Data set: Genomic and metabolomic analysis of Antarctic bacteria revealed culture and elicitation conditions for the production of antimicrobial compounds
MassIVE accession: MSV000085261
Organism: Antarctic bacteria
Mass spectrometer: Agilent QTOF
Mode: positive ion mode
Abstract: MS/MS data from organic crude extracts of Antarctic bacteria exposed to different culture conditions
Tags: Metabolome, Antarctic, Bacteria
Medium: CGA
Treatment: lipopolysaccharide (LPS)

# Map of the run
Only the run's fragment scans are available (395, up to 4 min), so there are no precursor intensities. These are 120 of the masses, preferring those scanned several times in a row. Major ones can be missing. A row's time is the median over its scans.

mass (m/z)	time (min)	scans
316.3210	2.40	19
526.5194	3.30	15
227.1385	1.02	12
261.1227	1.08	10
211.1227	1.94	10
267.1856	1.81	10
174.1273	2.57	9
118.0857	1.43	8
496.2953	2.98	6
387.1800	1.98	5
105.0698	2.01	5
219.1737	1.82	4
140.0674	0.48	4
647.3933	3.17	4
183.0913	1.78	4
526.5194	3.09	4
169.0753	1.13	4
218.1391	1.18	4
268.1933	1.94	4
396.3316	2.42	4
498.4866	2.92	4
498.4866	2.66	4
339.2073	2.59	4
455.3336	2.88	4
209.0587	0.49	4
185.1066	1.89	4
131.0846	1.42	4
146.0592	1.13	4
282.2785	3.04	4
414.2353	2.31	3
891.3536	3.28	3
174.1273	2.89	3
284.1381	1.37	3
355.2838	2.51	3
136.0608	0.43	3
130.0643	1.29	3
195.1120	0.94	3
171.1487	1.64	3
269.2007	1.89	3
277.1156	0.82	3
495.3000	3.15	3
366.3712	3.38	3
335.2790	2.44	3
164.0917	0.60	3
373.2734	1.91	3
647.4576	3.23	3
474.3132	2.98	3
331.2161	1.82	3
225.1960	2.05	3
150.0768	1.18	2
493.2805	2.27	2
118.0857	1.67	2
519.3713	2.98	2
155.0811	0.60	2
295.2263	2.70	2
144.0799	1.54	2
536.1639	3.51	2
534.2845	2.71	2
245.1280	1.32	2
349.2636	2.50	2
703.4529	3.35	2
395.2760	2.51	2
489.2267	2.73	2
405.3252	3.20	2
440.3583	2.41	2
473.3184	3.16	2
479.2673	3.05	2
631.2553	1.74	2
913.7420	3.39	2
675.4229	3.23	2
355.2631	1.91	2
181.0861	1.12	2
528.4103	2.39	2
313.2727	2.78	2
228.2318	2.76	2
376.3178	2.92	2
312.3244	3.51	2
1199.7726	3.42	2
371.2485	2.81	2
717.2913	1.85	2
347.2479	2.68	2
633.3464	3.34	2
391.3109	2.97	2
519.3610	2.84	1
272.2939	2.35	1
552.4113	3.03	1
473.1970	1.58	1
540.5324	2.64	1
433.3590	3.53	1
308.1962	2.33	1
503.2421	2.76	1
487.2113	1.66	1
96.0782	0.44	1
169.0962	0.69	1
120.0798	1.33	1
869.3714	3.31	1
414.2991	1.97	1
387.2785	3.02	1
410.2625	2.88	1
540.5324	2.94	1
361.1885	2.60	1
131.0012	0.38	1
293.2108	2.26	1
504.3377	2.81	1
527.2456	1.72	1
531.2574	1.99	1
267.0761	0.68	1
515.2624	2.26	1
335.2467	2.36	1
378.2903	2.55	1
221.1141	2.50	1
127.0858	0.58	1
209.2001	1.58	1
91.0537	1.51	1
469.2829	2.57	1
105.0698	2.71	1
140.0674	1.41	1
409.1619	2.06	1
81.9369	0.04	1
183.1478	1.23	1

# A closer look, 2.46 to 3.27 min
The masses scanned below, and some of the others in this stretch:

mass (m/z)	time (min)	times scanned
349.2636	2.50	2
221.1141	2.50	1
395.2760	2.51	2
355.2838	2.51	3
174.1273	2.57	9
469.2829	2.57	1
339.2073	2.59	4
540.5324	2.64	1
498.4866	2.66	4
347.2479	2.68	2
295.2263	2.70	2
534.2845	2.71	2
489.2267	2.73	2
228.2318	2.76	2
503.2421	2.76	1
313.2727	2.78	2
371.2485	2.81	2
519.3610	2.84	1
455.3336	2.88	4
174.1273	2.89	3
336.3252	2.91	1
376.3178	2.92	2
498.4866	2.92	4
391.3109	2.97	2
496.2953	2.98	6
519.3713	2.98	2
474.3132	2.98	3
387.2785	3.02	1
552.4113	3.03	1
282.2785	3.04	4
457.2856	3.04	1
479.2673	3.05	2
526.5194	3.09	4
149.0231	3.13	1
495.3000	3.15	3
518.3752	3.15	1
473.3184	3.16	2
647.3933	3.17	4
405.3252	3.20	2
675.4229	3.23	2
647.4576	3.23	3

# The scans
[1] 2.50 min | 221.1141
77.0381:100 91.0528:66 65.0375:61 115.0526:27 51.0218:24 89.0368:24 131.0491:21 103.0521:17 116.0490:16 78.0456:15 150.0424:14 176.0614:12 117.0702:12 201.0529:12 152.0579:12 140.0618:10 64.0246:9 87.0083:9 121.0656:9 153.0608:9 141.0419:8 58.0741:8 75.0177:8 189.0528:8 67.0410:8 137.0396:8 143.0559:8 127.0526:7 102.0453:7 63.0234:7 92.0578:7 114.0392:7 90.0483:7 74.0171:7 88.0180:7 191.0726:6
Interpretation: C13H17O3+; most likely C13H16O3 as [M+H]+. No structure assigned. This scan alone may not settle the call.
Assigned peaks:
- 51.0218 = C4H3+
- 63.0234 = C5H3+
- 65.0375 = C5H5+
- 77.0381 = C6H5+
- 87.0083 = C3H3O3+
- 89.0368 = C7H5+
- 91.0528 = C7H7+
- 115.0526 = C9H7+
- 117.0702 = C9H9+
- 121.0656 = C8H9O+
- 127.0526 = C10H7+
- 131.0491 = C9H7O+

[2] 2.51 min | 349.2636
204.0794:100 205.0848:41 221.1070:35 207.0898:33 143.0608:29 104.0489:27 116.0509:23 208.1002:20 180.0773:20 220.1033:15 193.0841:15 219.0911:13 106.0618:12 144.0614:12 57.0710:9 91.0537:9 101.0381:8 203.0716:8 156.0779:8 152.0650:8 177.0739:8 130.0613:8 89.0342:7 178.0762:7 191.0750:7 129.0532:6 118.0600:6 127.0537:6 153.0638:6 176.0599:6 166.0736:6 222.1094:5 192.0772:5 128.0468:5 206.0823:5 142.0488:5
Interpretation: C24H33N2+; most likely C24H32N2 as [M+H]+. No structure assigned. Some main peaks are unassigned, so the spectrum may be mixed.

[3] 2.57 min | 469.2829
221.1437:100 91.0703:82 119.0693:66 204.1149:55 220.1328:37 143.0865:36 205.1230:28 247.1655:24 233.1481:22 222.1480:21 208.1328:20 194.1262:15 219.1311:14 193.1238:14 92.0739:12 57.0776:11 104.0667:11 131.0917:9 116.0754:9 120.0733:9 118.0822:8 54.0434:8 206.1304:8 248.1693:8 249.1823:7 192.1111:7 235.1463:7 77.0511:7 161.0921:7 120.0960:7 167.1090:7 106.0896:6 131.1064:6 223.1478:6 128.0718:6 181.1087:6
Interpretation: Fragments with one fitting formula: 128.0718 C6H10NO2+, 119.0693 C5H11O3+. Formula: undetermined. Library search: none.

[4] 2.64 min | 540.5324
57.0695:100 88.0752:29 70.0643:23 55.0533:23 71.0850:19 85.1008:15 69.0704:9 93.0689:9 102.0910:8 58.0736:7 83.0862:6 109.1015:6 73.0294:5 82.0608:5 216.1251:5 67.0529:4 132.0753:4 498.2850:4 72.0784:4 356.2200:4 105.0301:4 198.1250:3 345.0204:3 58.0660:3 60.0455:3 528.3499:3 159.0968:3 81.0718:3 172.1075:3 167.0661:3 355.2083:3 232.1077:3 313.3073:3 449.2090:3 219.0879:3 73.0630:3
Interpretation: Ranked ion formulas (unconfirmed): C34H70NO3+, score 0.78. The first would be C34H69NO3 as [M+H]+. Under C34H70NO3+: assigned ions: 109.1015 C8H13+, 102.0910 C5H12NO+, 93.0689 C7H9+, 88.0752 C4H10NO+, 85.1008 C6H13+, 83.0862 C6H11+, 73.0294 C3H5O2+, 71.0850 C5H11+, 70.0643 C4H8N+, 69.0704 C5H9+, 67.0529 C5H7+, 57.0695 C4H9+, 55.0533 C4H7+. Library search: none.

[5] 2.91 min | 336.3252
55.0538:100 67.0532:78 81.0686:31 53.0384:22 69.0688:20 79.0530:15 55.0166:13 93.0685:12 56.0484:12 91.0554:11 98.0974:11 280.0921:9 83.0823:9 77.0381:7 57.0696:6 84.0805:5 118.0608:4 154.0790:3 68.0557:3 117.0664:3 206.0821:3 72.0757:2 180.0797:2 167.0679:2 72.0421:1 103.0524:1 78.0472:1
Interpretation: Tentatively the lipid FA 22:2 amide (C22H41NO, [M+H]+).
Assigned peaks:
- 53.0384 = C4H5+
- 55.0166 = C3H3O+
- 55.0538 = C4H7+
- 56.0484 = C3H6N+
- 57.0696 = C4H9+
- 67.0532 = C5H7+
- 69.0688 = C5H9+
- 77.0381 = C6H5+
- 79.0530 = C6H7+
- 81.0686 = C6H9+
- 84.0805 = C5H10N+
- 91.0554 = C7H7+
- 93.0685 = C7H9+
- 98.0974 = C6H12N+

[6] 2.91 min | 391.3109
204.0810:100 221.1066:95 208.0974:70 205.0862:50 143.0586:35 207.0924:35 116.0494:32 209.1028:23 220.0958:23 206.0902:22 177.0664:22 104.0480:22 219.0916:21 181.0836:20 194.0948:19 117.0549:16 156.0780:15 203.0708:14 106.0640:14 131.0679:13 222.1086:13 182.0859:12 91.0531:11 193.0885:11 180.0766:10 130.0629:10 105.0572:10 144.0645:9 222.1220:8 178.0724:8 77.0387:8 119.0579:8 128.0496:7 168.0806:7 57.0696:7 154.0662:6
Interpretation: Best ion formula, uncertain: C27H39N2+.
Assigned peaks:
- 57.0696 = C4H9+
- 77.0387 = C6H5+
- 91.0531 = C7H7+
- 104.0480 = C7H6N+
- 106.0640 = C7H8N+
- 116.0494 = C8H6N+
- 128.0496 = C9H6N+
- 143.0586 = C9H7N2+
- 154.0662 = C11H8N+
- 168.0806 = C12H10N+
- 194.0948 = C14H12N+
- 204.0810 = C15H10N+
- 207.0924 = C14H11N2+
- 221.1066 = C15H13N2+

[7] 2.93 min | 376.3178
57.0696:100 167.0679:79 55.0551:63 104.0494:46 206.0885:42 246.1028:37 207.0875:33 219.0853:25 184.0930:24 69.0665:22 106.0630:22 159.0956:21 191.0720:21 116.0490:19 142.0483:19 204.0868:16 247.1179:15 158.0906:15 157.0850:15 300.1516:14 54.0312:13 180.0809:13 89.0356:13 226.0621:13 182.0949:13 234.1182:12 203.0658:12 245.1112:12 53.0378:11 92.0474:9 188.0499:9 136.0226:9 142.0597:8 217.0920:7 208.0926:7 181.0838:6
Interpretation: Fragments with one fitting formula: 104.0494 C7H6N+, 57.0696 C4H9+, 55.0551 C4H7+. Formula: undetermined. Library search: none.

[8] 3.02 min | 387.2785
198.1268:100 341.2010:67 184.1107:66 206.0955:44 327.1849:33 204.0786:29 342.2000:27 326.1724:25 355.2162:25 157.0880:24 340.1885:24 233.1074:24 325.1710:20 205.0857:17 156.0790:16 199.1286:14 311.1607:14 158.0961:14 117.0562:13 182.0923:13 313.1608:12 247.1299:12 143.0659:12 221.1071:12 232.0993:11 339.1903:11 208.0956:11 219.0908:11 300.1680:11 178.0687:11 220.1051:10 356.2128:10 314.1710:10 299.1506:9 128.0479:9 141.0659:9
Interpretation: Best ion formula, uncertain: C27H35N2+. Some main peaks are unassigned, so the spectrum may be mixed.

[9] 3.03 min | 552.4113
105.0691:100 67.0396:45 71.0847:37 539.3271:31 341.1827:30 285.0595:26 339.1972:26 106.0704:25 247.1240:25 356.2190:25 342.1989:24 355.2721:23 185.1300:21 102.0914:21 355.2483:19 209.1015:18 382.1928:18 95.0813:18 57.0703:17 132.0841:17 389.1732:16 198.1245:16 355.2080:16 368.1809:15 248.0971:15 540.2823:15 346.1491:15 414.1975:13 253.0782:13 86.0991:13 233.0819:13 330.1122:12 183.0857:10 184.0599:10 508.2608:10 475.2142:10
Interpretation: Fragments with one fitting formula: 71.0847 C5H11+, 57.0703 C4H9+. Formula: undetermined. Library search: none.

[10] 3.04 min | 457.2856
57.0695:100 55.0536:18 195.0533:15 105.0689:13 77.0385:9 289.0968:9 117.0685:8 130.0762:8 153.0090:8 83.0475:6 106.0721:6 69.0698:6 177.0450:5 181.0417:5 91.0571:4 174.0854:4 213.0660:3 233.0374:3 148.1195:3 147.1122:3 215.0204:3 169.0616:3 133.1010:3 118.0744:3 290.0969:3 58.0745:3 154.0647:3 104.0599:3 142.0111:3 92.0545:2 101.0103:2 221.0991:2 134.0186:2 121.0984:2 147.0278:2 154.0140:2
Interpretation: C28H42O3P+; most likely C28H41O3P as [M+H]+. No structure assigned.
Assigned peaks:
- 55.0536 = C4H7+
- 57.0695 = C4H9+
- 69.0698 = C5H9+
- 77.0385 = C6H5+
- 105.0689 = C8H9+
- 117.0685 = C9H9+
- 289.0968 = C16H18O3P+

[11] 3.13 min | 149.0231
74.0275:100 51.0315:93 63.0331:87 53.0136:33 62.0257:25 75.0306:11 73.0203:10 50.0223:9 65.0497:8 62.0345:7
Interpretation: Best ion formula, uncertain: C8H5O3+. Some main peaks are unassigned, so the spectrum may be mixed.

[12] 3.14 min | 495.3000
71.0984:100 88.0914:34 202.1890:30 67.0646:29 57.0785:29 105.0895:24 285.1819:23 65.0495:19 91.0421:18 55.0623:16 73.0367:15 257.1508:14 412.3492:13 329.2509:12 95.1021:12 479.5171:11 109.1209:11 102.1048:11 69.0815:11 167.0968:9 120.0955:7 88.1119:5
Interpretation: Composition C29H45NaO3P+; not identified further. Another ion of the same compound would help confirm this. Some main peaks are unassigned, so the spectrum may be mixed.

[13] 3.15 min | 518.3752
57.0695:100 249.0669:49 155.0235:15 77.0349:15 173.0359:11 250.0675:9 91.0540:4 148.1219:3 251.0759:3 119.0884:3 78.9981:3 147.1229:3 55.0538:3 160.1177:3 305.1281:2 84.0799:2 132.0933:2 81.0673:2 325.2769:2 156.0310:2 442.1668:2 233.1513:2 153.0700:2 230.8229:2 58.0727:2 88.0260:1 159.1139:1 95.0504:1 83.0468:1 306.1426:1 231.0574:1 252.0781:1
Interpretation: C31H53NO3P+; most likely C31H49O3P as [M+NH4]+. No structure assigned.
Assigned peaks:
- 57.0695 = C4H9+
- 91.0540 = C7H7+
- 173.0359 = C7H10O3P+

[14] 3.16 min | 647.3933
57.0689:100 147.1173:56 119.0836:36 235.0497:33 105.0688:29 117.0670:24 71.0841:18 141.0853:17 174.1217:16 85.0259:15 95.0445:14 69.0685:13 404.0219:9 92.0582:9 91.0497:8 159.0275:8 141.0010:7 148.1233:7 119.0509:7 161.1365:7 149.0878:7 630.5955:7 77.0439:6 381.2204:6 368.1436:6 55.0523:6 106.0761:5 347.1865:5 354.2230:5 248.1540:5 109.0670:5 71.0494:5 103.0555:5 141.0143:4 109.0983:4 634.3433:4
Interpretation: Fragments with one fitting formula: 174.1217 C7H16N3O2+, 71.0841 C5H11+, 69.0685 C5H9+, 57.0689 C4H9+. Formula: undetermined. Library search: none.

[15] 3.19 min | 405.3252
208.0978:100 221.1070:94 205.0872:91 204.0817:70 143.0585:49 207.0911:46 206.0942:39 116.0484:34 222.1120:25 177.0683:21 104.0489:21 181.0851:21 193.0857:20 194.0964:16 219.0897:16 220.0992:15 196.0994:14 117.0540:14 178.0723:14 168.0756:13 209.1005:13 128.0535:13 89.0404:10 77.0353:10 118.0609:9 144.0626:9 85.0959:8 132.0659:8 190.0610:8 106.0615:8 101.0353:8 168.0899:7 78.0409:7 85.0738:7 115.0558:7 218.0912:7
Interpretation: C28H41N2+; most likely C28H40N2 as [M+H]+. No structure assigned.
Assigned peaks:
- 104.0489 = C7H6N+
- 116.0484 = C8H6N+
- 143.0585 = C9H7N2+
- 177.0683 = C14H9+
- 194.0964 = C14H12N+
- 204.0817 = C15H10N+
- 206.0942 = C15H12N+
- 207.0911 = C14H11N2+
- 221.1070 = C15H13N2+

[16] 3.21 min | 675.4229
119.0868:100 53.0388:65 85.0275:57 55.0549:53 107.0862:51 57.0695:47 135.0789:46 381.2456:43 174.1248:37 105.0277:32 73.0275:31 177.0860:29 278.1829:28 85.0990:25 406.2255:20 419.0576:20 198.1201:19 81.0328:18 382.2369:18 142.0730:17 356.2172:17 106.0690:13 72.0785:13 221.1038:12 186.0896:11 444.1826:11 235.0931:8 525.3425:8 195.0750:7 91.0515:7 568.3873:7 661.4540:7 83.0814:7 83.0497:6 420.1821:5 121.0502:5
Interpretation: Fragments with one fitting formula: 107.0862 C8H11+, 73.0275 C3H5O2+, 57.0695 C4H9+, 55.0549 C4H7+, 53.0388 C4H5+. Formula: undetermined. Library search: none.

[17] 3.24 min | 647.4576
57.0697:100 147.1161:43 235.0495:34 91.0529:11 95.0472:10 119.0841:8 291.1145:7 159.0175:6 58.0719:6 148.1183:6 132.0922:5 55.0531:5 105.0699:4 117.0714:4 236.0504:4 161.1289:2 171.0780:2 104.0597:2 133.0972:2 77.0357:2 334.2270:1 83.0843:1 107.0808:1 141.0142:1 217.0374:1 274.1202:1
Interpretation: Tentatively Irgafos 168, CC(C)(C)c1ccc(OP(Oc2ccc(C(C)(C)C)cc2C(C)(C)C)Oc2ccc(C(C)(C)C)cc2C(C)(C)C)c(C(C)(C)C)c1 (C42H63O3P, [M+H]+).
Assigned peaks:
- 55.0531 = C4H7+
- 57.0697 = C4H9+
- 91.0529 = C7H7+
- 105.0699 = C8H9+
- 119.0841 = C9H11+
- 147.1161 = C11H15+
- 235.0495 = C12H12O3P+
Possible structures for C42H63O3P [M+H]+ (probability):
- 0.54 Irgafos 168, CC(C)(C)c1ccc(OP(Oc2ccc(C(C)(C)C)cc2C(C)(C)C)Oc2ccc(C(C)(C)C)cc2C(C)(C)C)c(C(C)(C)C)c1
- 0.46 none of these

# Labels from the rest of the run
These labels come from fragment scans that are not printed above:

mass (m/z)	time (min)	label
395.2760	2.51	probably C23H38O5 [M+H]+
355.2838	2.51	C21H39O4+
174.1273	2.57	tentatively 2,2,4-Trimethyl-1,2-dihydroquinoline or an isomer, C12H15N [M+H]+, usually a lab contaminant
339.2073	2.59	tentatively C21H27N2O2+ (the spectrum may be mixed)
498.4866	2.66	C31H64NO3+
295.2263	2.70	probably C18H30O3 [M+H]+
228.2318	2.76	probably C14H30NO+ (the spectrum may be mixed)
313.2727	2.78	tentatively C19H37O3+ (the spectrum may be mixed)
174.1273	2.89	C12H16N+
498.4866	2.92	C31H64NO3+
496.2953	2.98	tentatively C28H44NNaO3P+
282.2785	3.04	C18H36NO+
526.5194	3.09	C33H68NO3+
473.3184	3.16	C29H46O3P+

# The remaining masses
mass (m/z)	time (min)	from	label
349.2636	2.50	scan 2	probably C24H32N2 [M+H]+ (the spectrum may be mixed)
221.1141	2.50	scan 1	probably C13H16O3 [M+H]+
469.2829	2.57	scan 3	unlabelled
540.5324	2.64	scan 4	unlabelled
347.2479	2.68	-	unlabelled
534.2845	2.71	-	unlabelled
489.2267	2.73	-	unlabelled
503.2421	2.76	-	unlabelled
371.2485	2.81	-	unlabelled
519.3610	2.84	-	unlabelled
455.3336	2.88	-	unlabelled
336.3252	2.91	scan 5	tentatively FA 22:2 amide, C22H41NO [M+H]+, usually a lab contaminant
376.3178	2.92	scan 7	unlabelled
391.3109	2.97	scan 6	tentatively C27H39N2+
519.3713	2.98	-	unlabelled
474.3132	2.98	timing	probably [M+NH4]+ of the molecule that gives 457.2856 (C28H41O3P)
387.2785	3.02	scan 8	tentatively C27H35N2+ (the spectrum may be mixed)
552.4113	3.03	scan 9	unlabelled
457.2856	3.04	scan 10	probably C28H41O3P [M+H]+
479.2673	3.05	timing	probably [M+Na]+ of the molecule that gives 457.2856 (C28H41O3P)
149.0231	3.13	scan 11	tentatively C8H5O3+ (the spectrum may be mixed)
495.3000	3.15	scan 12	probably C29H45NaO3P+ (the spectrum may be mixed)
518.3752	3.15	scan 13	probably C31H49O3P [M+NH4]+
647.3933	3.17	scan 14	unlabelled
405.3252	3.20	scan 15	probably C28H40N2 [M+H]+
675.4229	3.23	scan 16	unlabelled
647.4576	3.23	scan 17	tentatively Irgafos 168, C42H63O3P [M+H]+, usually a lab contaminant

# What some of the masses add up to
- At 3.04 min, 3 masses probably come from one molecule, C28H41O3P: 457.2856 [M+H]+, 479.2673 [M+Na]+ and 474.3132 [M+NH4]+.